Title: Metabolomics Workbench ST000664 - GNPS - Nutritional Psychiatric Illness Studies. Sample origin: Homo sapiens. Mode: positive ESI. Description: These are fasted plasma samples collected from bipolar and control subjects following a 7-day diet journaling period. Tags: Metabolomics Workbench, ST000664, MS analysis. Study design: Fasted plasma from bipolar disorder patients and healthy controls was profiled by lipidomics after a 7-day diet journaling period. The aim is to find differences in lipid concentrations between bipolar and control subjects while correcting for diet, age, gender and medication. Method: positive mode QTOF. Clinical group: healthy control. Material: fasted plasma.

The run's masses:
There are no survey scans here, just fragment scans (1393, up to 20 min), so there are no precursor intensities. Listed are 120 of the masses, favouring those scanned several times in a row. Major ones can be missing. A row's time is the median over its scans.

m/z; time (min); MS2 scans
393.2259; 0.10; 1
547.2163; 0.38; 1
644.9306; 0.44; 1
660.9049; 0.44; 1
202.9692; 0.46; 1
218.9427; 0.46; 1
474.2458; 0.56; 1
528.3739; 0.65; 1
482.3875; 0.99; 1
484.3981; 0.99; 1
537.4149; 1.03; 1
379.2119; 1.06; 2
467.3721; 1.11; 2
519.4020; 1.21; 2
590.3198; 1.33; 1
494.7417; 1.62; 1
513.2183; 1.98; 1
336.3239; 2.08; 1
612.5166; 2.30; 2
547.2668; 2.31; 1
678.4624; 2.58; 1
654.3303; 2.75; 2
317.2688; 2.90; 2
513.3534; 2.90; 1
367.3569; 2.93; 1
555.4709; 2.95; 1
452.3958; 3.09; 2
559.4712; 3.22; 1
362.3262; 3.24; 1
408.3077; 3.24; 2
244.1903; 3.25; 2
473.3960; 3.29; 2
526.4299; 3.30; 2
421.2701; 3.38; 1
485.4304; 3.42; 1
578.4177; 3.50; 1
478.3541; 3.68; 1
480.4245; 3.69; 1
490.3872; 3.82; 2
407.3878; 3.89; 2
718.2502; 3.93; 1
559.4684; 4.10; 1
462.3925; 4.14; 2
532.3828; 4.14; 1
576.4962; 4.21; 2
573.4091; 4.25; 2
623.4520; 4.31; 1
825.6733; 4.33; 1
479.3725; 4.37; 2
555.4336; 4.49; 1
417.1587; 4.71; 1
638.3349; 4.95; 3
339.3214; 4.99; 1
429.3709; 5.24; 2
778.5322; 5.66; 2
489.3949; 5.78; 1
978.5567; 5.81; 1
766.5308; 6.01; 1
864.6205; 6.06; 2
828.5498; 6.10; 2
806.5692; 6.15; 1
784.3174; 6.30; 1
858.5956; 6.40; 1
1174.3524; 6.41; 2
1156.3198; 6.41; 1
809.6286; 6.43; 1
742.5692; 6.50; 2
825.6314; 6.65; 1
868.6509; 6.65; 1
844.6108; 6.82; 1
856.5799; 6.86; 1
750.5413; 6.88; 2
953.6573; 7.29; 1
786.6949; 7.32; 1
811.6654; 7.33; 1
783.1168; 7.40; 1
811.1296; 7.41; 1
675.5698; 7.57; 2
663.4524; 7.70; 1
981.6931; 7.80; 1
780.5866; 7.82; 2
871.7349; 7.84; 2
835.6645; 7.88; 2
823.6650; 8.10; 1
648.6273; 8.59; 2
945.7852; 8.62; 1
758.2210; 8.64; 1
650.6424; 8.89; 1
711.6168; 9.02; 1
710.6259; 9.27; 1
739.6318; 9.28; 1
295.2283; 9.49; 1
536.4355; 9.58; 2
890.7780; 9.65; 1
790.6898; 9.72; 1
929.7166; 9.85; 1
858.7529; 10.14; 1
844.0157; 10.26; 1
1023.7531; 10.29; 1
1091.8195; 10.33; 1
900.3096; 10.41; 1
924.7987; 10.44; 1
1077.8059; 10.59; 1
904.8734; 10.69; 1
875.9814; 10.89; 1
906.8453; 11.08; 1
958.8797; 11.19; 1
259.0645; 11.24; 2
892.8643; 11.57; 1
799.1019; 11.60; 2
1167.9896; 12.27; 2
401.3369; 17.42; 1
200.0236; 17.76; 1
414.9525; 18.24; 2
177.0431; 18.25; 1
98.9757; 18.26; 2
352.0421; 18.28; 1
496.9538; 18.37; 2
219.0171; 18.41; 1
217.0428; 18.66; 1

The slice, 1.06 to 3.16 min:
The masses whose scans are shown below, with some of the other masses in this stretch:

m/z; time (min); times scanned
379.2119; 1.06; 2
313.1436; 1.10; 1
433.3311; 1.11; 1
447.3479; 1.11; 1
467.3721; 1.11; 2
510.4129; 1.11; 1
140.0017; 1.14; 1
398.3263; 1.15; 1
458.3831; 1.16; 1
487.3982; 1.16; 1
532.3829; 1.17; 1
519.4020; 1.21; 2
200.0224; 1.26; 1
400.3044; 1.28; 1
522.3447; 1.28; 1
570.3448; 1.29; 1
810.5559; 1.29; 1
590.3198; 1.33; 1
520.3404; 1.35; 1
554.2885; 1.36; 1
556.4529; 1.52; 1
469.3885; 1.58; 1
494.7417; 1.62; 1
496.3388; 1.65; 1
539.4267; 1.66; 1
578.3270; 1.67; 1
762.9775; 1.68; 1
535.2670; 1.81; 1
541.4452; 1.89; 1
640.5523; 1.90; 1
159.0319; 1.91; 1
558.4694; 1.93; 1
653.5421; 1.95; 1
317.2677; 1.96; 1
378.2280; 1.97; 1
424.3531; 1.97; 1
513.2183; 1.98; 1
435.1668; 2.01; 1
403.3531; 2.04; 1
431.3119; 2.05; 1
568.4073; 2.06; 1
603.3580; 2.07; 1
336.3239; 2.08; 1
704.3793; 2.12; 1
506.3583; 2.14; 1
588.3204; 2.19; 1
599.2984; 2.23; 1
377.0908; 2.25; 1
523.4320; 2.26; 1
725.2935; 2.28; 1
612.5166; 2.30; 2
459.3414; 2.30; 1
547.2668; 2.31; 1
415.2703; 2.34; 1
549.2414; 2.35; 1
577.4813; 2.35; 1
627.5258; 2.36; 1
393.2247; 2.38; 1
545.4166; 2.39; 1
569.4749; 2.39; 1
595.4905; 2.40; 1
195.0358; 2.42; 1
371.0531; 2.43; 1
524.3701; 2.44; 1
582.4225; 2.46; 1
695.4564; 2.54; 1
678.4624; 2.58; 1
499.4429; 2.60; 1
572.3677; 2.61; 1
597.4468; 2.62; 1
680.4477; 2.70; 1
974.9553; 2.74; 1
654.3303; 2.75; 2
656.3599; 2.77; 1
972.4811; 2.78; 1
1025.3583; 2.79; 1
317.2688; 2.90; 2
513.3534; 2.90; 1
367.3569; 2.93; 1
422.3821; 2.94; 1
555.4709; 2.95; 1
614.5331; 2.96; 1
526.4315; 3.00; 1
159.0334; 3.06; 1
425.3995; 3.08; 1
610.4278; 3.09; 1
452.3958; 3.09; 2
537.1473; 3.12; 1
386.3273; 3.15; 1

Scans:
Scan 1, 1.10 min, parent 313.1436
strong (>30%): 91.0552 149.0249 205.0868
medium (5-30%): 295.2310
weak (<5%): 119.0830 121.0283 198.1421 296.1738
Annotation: Likely Benzyl butyl phthalate, CCCCOC(=O)c1ccccc1C(=O)OCc1ccccc1 or a close isomer (C19H20O4, [M+H]+). Estimated probability 0.81.
Fragment ions: 205.0868 C12H13O3+ | 121.0283 C7H5O2+ | 91.0552 C7H7+
Candidates for C19H20O4 [M+H]+, with the chance of each: 0.46 Benzyl butyl phthalate, CCCCOC(=O)c1ccccc1C(=O)OCc1ccccc1 | 0.54 none of these

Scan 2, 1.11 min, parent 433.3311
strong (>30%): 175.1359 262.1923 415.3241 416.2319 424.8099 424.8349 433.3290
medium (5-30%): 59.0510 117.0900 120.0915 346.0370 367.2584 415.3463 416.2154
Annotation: Losses from the precursor: H2O to 415.3241. Formula: undetermined. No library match.

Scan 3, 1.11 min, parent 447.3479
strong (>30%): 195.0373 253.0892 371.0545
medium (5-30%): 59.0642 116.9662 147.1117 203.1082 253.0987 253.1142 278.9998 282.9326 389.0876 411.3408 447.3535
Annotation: Best ion formula, uncertain: C28H47O4+. This scan alone may not settle the call. Some main peaks are unassigned, so the spectrum may be mixed.

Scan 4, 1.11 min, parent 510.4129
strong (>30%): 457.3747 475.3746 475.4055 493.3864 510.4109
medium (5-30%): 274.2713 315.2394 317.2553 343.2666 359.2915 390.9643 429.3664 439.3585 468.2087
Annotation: Composition C30H56NO5+; not identified further. This scan alone may not settle the call.

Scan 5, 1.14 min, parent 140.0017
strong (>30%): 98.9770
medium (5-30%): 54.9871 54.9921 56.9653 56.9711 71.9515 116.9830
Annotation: Likely inorganic or metal-containing ion. Estimated probability 0.80.

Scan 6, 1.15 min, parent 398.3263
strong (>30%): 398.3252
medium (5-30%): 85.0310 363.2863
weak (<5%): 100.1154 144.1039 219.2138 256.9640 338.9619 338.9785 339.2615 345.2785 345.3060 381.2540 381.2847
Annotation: Composition C23H44NO4+; not identified further.

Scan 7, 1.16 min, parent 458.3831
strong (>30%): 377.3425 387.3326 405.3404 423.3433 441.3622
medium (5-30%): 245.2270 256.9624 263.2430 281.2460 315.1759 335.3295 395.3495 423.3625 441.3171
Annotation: Best ion formula, uncertain: C26H52NO5+. This scan alone may not settle the call.

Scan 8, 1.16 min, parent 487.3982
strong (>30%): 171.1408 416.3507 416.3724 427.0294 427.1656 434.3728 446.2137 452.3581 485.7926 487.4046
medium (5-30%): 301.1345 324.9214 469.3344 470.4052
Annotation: Best ion formula, uncertain: C28H55O6+. This scan alone may not settle the call.

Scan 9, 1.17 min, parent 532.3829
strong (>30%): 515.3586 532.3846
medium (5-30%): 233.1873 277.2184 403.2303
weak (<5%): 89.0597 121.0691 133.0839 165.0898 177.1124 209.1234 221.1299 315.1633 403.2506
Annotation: Tentatively CC(C)(C)CC(C)(C)c1ccc(OCCOCCOCCOCCOCCOCCOCCO)cc1 (C28H50O8, [M+NH4]+). Estimated probability 0.67. Class: Benzene and substituted derivatives. This scan alone may not settle the call.
Fragment ions: 532.3846 C28H54NO8+ precursor | 515.3586 C28H51O8+ loss of NH3 | 277.2184 C18H29O2+
Candidates for C28H50O8 [M+NH4]+, with the chance of each: 0.67 CC(C)(C)CC(C)(C)c1ccc(OCCOCCOCCOCCOCCOCCOCCO)cc1 | 0.04 CCCCCC(C)(C)c1ccc(OCCOCCOCCOCCOCCOCCOCCO)cc1 | 0.29 none of these

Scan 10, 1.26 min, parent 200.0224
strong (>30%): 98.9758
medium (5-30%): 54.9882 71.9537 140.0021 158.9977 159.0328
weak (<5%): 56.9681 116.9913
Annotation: Likely calcium adduct ion: CaC6H10NO4+. Estimated probability 0.80.

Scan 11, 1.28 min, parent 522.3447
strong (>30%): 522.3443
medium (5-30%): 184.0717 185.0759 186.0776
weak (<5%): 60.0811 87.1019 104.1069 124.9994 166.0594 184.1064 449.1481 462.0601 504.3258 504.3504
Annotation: Best ion formula, uncertain: C26H51NO7P+. What was isolated is the M+2 isotope of that ion.

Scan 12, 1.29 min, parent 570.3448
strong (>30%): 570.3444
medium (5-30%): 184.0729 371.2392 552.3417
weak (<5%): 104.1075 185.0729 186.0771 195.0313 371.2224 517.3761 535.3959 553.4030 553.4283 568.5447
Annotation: Tentatively the lipid LPC 22:6 (C30H50NO7P, [M+H]+). What was isolated is the M+2 isotope of that ion. Estimated probability 0.63.

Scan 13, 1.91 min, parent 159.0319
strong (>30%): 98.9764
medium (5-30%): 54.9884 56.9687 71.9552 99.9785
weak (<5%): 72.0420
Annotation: Likely inorganic or metal-containing ion. Estimated probability 0.80.

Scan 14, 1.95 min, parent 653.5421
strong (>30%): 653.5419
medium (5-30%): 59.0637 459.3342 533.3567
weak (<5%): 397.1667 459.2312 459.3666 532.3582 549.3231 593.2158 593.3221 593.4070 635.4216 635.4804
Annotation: Best ion formula, uncertain: C36H74N2NaO6+. Another ion of the same compound would help confirm this.

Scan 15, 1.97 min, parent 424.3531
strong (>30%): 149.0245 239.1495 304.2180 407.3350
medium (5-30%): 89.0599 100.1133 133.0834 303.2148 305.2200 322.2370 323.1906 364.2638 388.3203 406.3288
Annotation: Low-mass fragments fit 100.1133 C6H14N+, 89.0599 C4H9O2+. Formula: undetermined. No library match.

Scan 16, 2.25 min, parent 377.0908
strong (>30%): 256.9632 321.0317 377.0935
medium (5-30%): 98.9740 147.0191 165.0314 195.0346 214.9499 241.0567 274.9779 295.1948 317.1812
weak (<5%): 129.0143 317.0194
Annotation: Likely iron adduct ion: FeC17H23NO5+. Estimated probability 0.82.

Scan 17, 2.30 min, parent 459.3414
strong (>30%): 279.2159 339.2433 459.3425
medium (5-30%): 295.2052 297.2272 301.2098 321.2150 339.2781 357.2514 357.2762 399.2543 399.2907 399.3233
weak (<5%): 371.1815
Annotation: Losses from the precursor: C2H4O2 to 399.3233. Tentative formulas, best first: C24H47N2O6+ 0.08. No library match.

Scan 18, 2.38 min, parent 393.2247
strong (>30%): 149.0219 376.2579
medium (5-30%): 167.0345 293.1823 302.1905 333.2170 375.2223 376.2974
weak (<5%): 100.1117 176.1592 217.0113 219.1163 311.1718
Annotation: Best ion formula, uncertain: C22H33O6+. This scan alone may not settle the call.

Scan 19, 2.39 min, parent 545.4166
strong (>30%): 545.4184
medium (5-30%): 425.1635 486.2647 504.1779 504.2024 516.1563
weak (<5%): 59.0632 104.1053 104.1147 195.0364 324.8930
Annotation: Best ion formula, uncertain: C32H58NaO5+. Another ion of the same compound would help confirm this.

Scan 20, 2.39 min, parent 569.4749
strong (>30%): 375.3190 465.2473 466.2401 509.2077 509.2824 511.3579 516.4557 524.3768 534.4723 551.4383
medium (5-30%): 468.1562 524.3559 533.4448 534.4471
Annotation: Composition C34H65O6+; not identified further. Another ion of the same compound would help confirm this.

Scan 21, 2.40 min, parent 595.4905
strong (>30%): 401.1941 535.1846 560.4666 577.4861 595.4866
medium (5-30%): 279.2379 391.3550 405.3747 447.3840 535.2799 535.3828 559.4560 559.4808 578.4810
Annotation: Best ion formula, uncertain: C36H67O6+. This scan alone may not settle the call.

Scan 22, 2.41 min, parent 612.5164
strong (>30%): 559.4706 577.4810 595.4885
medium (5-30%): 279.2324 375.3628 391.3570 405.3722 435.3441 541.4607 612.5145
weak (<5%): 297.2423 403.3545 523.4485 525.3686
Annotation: C36H70NO6+; most likely C36H66O6 as [M+NH4]+. No structure assigned. Estimated probability 0.86.
Fragment ions: 577.4810 C36H65O5+ loss of H2O + NH3 | 559.4706 C36H63O4+ loss of 2 H2O + NH3 | 541.4607 C36H61O3+ | 405.3722 C27H49O2+ | 391.3570 C26H47O2+ | 375.3628 C26H47O+ | 297.2423 C18H33O3+ | 279.2324 C18H31O2+

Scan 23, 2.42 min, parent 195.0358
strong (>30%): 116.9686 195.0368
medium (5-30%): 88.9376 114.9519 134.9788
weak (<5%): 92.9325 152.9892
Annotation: Likely inorganic or metal-containing ion. Estimated probability 0.80.

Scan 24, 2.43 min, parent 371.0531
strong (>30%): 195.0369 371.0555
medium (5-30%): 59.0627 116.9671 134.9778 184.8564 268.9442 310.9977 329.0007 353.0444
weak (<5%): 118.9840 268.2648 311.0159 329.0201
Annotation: Likely metal adduct ion. Estimated probability 0.78.

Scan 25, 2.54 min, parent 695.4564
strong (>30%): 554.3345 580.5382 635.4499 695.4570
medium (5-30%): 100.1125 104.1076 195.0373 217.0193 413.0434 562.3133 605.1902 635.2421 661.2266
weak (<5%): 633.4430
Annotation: Low-mass fragments fit 104.1076 C5H14NO+, 100.1125 C6H14N+. Formula: undetermined. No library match.

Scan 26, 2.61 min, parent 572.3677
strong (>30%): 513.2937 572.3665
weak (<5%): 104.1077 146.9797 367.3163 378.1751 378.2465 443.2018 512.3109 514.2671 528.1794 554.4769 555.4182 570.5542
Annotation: Tentatively the lipid LPC 20:1 (C28H56NO7P, [M+Na]+). Another ion of the same compound would help confirm this. Estimated probability 0.52.
Fragment ions: 572.3665 C28H56NNaO7P+ precursor | 513.2937 C25H47NaO7P+ loss of C3H9N | 104.1077 C5H14NO+

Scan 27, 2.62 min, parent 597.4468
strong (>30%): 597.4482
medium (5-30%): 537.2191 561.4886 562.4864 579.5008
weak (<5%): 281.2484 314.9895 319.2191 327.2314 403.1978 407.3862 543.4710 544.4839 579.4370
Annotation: Composition C36H62NaO5+; not identified further. Another ion of the same compound would help confirm this.

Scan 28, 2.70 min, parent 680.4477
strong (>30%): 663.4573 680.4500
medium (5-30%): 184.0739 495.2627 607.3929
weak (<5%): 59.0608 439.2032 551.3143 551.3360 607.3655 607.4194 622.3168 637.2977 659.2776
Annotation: Best ion formula, uncertain: C34H67NO10P+. This scan alone may not settle the call.

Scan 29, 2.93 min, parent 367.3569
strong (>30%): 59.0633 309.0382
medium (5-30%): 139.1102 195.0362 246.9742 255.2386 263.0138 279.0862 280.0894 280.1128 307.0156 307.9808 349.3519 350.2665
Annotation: Best ion formula, uncertain: C24H47O2+. Some main peaks are unassigned, so the spectrum may be mixed.

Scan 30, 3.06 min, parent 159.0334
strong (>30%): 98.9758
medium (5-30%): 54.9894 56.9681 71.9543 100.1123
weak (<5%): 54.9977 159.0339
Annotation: Likely inorganic or metal-containing ion. Estimated probability 0.80.

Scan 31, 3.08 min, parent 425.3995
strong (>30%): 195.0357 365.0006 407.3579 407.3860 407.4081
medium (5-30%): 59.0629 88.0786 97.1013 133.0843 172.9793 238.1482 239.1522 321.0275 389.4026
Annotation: Low-mass fragments fit 97.1013 C7H13+. Formula: undetermined. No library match.

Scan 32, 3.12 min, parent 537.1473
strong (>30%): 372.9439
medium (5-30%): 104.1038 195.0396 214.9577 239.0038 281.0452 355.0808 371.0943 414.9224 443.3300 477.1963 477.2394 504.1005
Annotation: Likely siloxane background ion. This scan alone may not settle the call. Estimated probability 0.93.

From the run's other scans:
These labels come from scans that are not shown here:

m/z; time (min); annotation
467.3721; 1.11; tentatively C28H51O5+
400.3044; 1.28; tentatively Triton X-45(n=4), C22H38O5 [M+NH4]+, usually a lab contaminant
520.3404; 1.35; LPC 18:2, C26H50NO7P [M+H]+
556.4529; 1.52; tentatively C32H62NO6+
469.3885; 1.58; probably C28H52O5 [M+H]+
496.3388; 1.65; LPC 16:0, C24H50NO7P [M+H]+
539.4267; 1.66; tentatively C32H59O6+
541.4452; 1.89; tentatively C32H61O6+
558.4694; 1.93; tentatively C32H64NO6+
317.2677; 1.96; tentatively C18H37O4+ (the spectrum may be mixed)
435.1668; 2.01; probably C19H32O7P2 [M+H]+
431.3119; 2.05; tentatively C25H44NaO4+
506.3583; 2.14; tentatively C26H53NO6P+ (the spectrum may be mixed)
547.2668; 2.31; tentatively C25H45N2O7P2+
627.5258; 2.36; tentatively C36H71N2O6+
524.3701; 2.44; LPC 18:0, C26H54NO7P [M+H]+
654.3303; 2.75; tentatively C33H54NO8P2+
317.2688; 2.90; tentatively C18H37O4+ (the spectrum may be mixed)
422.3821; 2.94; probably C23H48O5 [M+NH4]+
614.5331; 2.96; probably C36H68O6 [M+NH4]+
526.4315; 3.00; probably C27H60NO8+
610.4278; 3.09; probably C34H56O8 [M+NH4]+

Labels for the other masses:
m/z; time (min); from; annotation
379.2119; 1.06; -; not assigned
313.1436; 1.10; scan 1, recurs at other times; likely Benzyl butyl phthalate or an isomer, C19H20O4 [M+H]+, usually a lab contaminant (perhaps background, or a peak's tail)
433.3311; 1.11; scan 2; not assigned
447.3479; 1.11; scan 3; tentatively C28H47O4+ (the spectrum may be mixed)
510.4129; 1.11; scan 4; probably C30H56NO5+
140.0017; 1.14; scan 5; probably an inorganic or metal-containing ion
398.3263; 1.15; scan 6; probably C23H44NO4+
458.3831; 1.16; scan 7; tentatively C26H52NO5+
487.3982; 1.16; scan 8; tentatively C28H55O6+
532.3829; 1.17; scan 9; tentatively CC(C)(C)CC(C)(C)c1ccc(OCCOCCOCCOCCOCCOCCOCCO)cc1, C28H50O8 [M+NH4]+, usually a lab contaminant
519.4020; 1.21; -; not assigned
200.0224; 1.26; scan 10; probably a calcium adduct ion
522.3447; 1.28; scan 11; perhaps an isotope peak of C26H51NO7P+
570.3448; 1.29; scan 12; perhaps an isotope peak of C30H51NO7P+
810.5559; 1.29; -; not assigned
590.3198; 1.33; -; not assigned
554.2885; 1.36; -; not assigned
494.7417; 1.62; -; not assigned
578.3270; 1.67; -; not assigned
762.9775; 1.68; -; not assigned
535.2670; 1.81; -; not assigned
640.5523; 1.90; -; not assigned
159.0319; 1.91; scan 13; probably an inorganic or metal-containing ion
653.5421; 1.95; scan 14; tentatively C36H74N2NaO6+
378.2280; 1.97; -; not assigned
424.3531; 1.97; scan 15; not assigned
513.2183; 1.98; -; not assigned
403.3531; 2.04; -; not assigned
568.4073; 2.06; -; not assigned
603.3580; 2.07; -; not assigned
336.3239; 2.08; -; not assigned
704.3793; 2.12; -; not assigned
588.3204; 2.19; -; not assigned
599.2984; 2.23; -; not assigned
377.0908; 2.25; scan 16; probably an iron adduct ion
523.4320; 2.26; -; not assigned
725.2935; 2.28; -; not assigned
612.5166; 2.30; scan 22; probably C36H66O6 [M+NH4]+
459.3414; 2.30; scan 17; not assigned
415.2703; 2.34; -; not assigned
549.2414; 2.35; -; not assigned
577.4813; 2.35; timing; probably [M+H-H2O]+ of the molecule that gives 612.5166 (C36H66O6)
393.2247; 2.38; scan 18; tentatively C22H33O6+
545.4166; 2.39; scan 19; tentatively C32H58NaO5+
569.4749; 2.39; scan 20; probably C34H65O6+
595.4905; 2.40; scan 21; tentatively C36H67O6+
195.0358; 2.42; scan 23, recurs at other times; probably an inorganic or metal-containing ion (perhaps background, or a peak's tail)
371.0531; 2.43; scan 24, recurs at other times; probably a metal adduct ion (perhaps background, or a peak's tail)
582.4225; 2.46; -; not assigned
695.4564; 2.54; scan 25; not assigned
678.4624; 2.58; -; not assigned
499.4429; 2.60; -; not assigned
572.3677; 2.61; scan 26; tentatively LPC 20:1, C28H56NO7P [M+Na]+
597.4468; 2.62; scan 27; probably C36H62NaO5+
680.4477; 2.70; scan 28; tentatively C34H67NO10P+
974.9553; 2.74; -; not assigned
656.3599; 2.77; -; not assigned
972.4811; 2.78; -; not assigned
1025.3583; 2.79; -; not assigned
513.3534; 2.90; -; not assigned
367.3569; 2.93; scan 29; tentatively C24H47O2+ (the spectrum may be mixed)
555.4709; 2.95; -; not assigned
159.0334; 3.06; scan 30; probably an inorganic or metal-containing ion
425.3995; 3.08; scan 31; not assigned
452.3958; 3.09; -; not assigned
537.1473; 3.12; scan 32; probably a siloxane background ion
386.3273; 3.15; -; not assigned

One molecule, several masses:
- At 2.30 min, 2 masses probably come from one molecule, C36H66O6: 612.5166 [M+NH4]+ and 577.4813 [M+H-H2O]+.